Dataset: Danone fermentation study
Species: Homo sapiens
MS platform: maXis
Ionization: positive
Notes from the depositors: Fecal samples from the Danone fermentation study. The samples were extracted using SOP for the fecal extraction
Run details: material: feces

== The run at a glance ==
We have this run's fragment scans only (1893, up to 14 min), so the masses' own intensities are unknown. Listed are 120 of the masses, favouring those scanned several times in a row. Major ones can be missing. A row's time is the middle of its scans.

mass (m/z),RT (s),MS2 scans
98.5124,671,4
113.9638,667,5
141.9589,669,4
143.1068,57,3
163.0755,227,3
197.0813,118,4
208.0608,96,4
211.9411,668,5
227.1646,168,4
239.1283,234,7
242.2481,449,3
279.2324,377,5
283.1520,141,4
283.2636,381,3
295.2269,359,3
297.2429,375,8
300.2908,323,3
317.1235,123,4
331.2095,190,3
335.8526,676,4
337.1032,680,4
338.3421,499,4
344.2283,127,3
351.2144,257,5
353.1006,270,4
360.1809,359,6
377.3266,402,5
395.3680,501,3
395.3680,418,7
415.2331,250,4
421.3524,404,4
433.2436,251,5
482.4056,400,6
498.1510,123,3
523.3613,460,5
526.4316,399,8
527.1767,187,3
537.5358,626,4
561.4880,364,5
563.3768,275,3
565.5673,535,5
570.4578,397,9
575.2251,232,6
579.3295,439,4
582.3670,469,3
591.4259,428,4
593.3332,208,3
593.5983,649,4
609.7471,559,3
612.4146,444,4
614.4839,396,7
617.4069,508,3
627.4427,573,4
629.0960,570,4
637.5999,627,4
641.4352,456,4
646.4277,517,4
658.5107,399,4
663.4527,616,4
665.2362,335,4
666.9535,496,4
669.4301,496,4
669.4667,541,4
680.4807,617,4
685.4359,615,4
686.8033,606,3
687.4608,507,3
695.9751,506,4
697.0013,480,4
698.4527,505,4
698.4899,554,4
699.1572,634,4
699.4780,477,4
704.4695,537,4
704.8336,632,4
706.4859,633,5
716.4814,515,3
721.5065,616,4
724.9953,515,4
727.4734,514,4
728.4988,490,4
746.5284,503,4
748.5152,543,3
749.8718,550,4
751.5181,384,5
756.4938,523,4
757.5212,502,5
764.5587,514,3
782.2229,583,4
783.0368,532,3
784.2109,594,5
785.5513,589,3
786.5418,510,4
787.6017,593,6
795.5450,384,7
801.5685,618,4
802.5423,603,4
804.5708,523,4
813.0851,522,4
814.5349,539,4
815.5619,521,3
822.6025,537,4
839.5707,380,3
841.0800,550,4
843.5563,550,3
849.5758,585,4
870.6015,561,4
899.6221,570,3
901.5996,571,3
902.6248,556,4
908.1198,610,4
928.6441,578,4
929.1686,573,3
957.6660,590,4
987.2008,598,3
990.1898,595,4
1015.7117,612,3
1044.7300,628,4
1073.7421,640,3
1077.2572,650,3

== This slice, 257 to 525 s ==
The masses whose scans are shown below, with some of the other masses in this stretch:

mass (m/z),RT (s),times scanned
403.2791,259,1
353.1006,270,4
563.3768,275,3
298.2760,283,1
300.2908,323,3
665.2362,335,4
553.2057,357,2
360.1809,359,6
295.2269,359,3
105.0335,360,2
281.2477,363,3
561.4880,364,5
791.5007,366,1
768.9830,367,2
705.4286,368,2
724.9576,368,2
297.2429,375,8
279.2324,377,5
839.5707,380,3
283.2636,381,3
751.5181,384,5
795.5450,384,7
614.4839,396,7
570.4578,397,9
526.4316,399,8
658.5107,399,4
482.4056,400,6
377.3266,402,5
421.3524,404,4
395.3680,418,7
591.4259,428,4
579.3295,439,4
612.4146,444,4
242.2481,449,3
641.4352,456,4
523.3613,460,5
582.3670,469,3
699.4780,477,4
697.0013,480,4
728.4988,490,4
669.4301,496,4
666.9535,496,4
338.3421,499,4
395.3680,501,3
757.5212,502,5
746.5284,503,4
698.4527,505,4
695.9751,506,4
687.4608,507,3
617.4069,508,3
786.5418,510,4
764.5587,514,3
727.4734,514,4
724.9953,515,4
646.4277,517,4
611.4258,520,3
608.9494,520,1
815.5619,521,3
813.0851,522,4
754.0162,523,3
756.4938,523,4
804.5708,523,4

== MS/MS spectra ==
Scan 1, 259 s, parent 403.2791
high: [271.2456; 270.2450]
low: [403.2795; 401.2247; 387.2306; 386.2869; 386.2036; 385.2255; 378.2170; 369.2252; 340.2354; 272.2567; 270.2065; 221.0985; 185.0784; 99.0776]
Best ion formula, uncertain: C20H39N2O6+.

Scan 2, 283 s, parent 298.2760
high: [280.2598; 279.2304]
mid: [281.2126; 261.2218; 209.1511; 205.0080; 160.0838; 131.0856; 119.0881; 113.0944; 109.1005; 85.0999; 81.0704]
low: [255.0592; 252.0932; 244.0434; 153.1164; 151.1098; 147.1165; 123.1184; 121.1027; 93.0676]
Low-mass fragments fit 81.0704 C6H9+. No confident formula. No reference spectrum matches.

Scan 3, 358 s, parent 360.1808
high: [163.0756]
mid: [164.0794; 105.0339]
Tentatively Di(propylene glycol) dibenzoate, CC(COCC(C)OC(=O)c1ccccc1)OC(=O)c1ccccc1 (C20H22O5, [M+NH4]+). Likely class: Benzene and substituted derivatives.
Structure candidates for C20H22O5 [M+NH4]+, most likely first: Di(propylene glycol) dibenzoate, CC(COCC(C)OC(=O)c1ccccc1)OC(=O)c1ccccc1, p=51%; 2-(2-benzoyloxypropoxy)propyl benzoate, CC(COC(=O)c1ccccc1)OCC(C)OC(=O)c1ccccc1, p=14%; 2-(1-benzoyloxypropan-2-yloxy)propyl benzoate, CC(COC(=O)c1ccccc1)OC(C)COC(=O)c1ccccc1, p=6%; 3-(3-benzoyloxypropoxy)propyl benzoate, O=C(OCCCOCCCOC(=O)c1ccccc1)c1ccccc1, p=4%; something else, p=25%
Peak formulas, by exact mass: 105.0339 = C7H5O+; 163.0756 = C10H11O2+

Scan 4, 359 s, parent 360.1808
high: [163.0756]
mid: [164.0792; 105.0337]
Tentatively Di(propylene glycol) dibenzoate, CC(COCC(C)OC(=O)c1ccccc1)OC(=O)c1ccccc1 (C20H22O5, [M+NH4]+). Likely class: Benzene and substituted derivatives.
Structure candidates for C20H22O5 [M+NH4]+, most likely first: Di(propylene glycol) dibenzoate, CC(COCC(C)OC(=O)c1ccccc1)OC(=O)c1ccccc1, p=51%; 2-(2-benzoyloxypropoxy)propyl benzoate, CC(COC(=O)c1ccccc1)OCC(C)OC(=O)c1ccccc1, p=14%; 2-(1-benzoyloxypropan-2-yloxy)propyl benzoate, CC(COC(=O)c1ccccc1)OC(C)COC(=O)c1ccccc1, p=6%; 3-(3-benzoyloxypropoxy)propyl benzoate, O=C(OCCCOCCCOC(=O)c1ccccc1)c1ccccc1, p=4%; something else, p=25%
Peak formulas, by exact mass: 105.0337 = C7H5O+; 163.0756 = C10H11O2+

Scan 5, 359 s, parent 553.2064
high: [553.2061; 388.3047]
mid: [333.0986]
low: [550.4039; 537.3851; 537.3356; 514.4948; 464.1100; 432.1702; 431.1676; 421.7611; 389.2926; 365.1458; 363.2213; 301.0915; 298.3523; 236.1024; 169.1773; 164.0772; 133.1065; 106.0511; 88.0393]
Best ion formula, uncertain: C28H34NaO10+. A better scan would help confirm this.

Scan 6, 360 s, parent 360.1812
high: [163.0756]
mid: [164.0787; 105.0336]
Tentatively Di(propylene glycol) dibenzoate, CC(COCC(C)OC(=O)c1ccccc1)OC(=O)c1ccccc1 (C20H22O5, [M+NH4]+). Likely class: Benzene and substituted derivatives.
Structure candidates for C20H22O5 [M+NH4]+, most likely first: Di(propylene glycol) dibenzoate, CC(COCC(C)OC(=O)c1ccccc1)OC(=O)c1ccccc1, p=51%; 2-(2-benzoyloxypropoxy)propyl benzoate, CC(COC(=O)c1ccccc1)OCC(C)OC(=O)c1ccccc1, p=14%; 2-(1-benzoyloxypropan-2-yloxy)propyl benzoate, CC(COC(=O)c1ccccc1)OC(C)COC(=O)c1ccccc1, p=6%; 3-(3-benzoyloxypropoxy)propyl benzoate, O=C(OCCCOCCCOC(=O)c1ccccc1)c1ccccc1, p=4%; something else, p=25%
Peak formulas, by exact mass: 105.0336 = C7H5O+; 163.0756 = C10H11O2+

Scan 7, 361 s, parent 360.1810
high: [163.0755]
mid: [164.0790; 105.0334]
Tentatively Di(propylene glycol) dibenzoate, CC(COCC(C)OC(=O)c1ccccc1)OC(=O)c1ccccc1 (C20H22O5, [M+NH4]+). Likely class: Benzene and substituted derivatives.
Structure candidates for C20H22O5 [M+NH4]+, most likely first: Di(propylene glycol) dibenzoate, CC(COCC(C)OC(=O)c1ccccc1)OC(=O)c1ccccc1, p=51%; 2-(2-benzoyloxypropoxy)propyl benzoate, CC(COC(=O)c1ccccc1)OCC(C)OC(=O)c1ccccc1, p=14%; 2-(1-benzoyloxypropan-2-yloxy)propyl benzoate, CC(COC(=O)c1ccccc1)OC(C)COC(=O)c1ccccc1, p=6%; 3-(3-benzoyloxypropoxy)propyl benzoate, O=C(OCCCOCCCOC(=O)c1ccccc1)c1ccccc1, p=4%; something else, p=25%
Peak formulas, by exact mass: 105.0334 = C7H5O+; 163.0755 = C10H11O2+

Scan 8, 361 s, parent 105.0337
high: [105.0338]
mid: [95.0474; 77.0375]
Composition C7H5O+; not identified further. A better scan would help confirm this.

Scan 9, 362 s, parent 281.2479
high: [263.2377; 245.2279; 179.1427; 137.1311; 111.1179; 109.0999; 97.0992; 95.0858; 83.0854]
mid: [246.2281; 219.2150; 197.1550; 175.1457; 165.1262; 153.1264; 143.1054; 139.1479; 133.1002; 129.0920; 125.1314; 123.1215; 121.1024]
Composition C18H33O2+; not identified further. A better scan would help confirm this.

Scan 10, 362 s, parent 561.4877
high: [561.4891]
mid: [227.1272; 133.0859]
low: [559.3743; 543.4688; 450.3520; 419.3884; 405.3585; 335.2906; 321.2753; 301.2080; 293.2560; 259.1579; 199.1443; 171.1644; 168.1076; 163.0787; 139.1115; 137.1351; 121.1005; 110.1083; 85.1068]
Best ion formula, uncertain: C36H65O4+.

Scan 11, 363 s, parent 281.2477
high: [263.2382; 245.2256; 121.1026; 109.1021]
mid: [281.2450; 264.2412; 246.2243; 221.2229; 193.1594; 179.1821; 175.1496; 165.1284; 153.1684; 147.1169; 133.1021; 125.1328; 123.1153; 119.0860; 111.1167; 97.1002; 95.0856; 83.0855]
Composition C18H33O2+; not identified further.

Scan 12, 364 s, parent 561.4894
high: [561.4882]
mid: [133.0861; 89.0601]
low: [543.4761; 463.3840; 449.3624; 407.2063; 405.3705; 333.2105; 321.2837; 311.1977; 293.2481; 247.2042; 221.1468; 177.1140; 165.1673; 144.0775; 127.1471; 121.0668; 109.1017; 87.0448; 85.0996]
Best ion formula, uncertain: C36H65O4+.
Peak formulas, by exact mass: 87.0448 = C4H7O2+; 109.1017 = C8H13+; 127.1471 = C9H19+; 247.2042 = C17H27O+; 293.2481 = C19H33O2+; 405.3705 = C27H49O2+; 449.3624 = C28H49O4+; 543.4761 = C36H63O3+ loss of H2O; 561.4882 = C36H65O4+ precursor

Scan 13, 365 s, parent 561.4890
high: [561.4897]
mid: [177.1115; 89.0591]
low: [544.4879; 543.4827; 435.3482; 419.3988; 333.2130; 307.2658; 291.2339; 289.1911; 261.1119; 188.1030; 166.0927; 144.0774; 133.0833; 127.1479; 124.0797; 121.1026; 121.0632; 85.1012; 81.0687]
Best ion formula, uncertain: C36H65O4+.

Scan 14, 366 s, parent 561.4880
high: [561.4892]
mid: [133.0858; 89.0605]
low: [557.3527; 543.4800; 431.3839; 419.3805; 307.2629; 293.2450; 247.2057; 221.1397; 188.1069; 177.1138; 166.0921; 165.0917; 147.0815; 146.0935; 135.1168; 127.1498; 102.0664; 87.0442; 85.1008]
Best ion formula, uncertain: C36H65O4+. A better scan would help confirm this.

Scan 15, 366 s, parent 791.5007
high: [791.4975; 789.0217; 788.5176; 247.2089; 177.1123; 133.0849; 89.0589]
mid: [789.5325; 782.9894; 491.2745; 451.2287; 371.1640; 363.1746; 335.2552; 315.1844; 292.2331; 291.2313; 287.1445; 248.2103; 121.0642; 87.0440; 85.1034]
Low-mass fragments fit 89.0589 C4H9O2+, 87.0440 C4H7O2+. Often a marker: 89.0589 (polyethylene glycol unit); isomers are possible. No confident formula. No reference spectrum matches.

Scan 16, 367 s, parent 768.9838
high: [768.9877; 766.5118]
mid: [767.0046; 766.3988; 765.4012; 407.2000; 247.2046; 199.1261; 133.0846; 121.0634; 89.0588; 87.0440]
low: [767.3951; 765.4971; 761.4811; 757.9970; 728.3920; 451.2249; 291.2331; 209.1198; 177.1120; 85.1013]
Low-mass fragments fit 89.0588 C4H9O2+, 87.0440 C4H7O2+, 85.1013 C6H13+. Often a marker: 89.0588 (polyethylene glycol unit); isomers are possible. No confident formula. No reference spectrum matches.

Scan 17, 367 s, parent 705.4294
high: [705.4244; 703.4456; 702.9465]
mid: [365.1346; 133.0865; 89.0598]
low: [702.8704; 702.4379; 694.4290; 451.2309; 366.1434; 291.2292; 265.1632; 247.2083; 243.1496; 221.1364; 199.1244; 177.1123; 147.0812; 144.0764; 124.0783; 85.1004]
Low-mass fragments fit 144.0764 C5H10N3O2+, 133.0865 C6H13O3+, 89.0598 C4H9O2+, 85.1004 C6H13+. Often a marker: 133.0865 (polyethylene glycol unit), 89.0598 (polyethylene glycol unit); isomers are possible. No confident formula. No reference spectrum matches.

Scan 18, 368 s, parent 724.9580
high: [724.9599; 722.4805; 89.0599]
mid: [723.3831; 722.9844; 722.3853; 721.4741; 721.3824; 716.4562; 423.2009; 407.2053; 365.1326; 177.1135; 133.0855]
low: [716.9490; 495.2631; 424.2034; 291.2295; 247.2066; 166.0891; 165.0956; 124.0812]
Low-mass fragments fit 89.0599 C4H9O2+. Often a marker: 89.0599 (polyethylene glycol unit); isomers are possible. No confident formula. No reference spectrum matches.

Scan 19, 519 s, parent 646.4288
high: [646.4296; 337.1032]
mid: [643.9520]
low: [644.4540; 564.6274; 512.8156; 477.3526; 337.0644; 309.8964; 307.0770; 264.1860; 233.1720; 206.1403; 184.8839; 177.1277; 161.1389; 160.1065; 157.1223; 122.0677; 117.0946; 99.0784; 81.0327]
Low-mass fragments fit 161.1389 C6H17N4O+, 157.1223 C9H17O2+. No confident formula. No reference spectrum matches.

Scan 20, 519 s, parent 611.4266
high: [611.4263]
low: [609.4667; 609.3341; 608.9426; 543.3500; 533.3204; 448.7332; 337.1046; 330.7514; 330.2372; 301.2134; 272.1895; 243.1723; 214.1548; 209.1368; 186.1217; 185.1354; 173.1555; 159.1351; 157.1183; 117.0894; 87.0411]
Best ion formula, uncertain: C36H60NaO6+. A better scan would help confirm this.

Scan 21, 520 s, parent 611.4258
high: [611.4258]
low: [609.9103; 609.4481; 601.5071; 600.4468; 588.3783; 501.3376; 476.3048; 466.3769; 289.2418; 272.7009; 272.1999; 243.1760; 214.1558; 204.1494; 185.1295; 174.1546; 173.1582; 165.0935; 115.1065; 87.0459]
Best ion formula, uncertain: C36H60NaO6+. A better scan would help confirm this.

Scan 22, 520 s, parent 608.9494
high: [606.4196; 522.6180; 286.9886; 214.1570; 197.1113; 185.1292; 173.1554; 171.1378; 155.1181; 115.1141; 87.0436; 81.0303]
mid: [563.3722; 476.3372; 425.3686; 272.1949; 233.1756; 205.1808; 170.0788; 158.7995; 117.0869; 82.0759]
Low-mass fragments fit 155.1181 C8H15N2O+, 87.0436 C4H7O2+. No confident formula. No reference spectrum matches.

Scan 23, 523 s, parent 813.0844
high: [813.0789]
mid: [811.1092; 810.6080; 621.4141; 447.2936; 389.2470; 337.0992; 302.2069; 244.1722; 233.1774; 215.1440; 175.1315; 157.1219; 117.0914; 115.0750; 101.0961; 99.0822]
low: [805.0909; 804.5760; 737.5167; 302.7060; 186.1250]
Low-mass fragments fit 117.0914 C6H13O2+, 101.0961 C6H13O+. No confident formula. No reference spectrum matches.

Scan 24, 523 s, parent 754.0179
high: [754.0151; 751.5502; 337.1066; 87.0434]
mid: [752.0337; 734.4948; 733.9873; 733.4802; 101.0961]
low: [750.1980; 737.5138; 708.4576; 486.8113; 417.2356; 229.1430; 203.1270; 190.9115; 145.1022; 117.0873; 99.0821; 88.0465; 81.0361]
Low-mass fragments fit 101.0961 C6H13O+, 87.0434 C4H7O2+. No confident formula. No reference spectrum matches.

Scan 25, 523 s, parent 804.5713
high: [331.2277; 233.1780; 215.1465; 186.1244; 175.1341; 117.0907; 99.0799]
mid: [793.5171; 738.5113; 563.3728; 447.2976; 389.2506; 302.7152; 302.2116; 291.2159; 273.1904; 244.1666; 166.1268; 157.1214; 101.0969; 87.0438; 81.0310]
Low-mass fragments fit 101.0969 C6H13O+, 87.0438 C4H7O2+. No confident formula. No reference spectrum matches.

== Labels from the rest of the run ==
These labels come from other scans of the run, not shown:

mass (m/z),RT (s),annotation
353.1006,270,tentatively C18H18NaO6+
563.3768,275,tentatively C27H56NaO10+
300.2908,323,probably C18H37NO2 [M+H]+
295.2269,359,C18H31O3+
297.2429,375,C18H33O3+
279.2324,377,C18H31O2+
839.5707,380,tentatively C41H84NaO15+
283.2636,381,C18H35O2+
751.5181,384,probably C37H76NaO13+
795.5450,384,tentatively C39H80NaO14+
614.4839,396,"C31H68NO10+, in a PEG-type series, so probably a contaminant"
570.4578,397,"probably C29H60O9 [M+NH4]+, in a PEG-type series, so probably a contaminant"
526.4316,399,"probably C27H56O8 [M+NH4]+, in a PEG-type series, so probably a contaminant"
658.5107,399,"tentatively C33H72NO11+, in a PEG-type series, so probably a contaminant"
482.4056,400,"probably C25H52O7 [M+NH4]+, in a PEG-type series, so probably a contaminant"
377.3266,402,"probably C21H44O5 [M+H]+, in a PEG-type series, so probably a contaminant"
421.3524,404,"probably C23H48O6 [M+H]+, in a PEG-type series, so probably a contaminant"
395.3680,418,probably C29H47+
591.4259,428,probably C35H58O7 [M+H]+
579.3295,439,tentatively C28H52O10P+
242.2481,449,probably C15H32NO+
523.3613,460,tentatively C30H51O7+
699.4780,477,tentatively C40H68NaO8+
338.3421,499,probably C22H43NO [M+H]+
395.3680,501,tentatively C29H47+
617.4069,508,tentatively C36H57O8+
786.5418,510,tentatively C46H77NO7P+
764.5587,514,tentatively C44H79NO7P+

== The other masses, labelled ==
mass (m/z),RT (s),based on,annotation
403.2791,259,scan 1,tentatively C20H39N2O6+
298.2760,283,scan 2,unassigned
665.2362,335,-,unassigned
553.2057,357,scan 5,tentatively C28H34NaO10+
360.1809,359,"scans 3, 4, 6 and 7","tentatively Di(propylene glycol) dibenzoate, C20H22O5 [M+NH4]+, usually a lab contaminant"
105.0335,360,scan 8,probably C7H5O+
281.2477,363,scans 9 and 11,probably C18H33O2+
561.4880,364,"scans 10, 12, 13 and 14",tentatively C36H65O4+
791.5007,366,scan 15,unassigned
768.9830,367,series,"likely a PEG-type polymer or detergent, one of a series 44.026 Da apart in neutral mass"
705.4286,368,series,"likely a PEG-type polymer or detergent, one of a series 44.026 Da apart in neutral mass"
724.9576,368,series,"likely a PEG-type polymer or detergent, one of a series 44.026 Da apart in neutral mass"
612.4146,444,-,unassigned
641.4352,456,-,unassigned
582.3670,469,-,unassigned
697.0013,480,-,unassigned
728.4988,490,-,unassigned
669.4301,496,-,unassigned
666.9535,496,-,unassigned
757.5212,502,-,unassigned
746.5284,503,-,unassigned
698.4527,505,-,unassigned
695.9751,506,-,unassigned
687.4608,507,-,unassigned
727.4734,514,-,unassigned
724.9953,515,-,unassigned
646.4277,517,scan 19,unassigned
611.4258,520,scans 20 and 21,tentatively C36H60NaO6+
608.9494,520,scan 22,unassigned
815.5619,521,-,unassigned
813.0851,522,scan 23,unassigned
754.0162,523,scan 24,unassigned
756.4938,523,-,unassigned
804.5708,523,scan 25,unassigned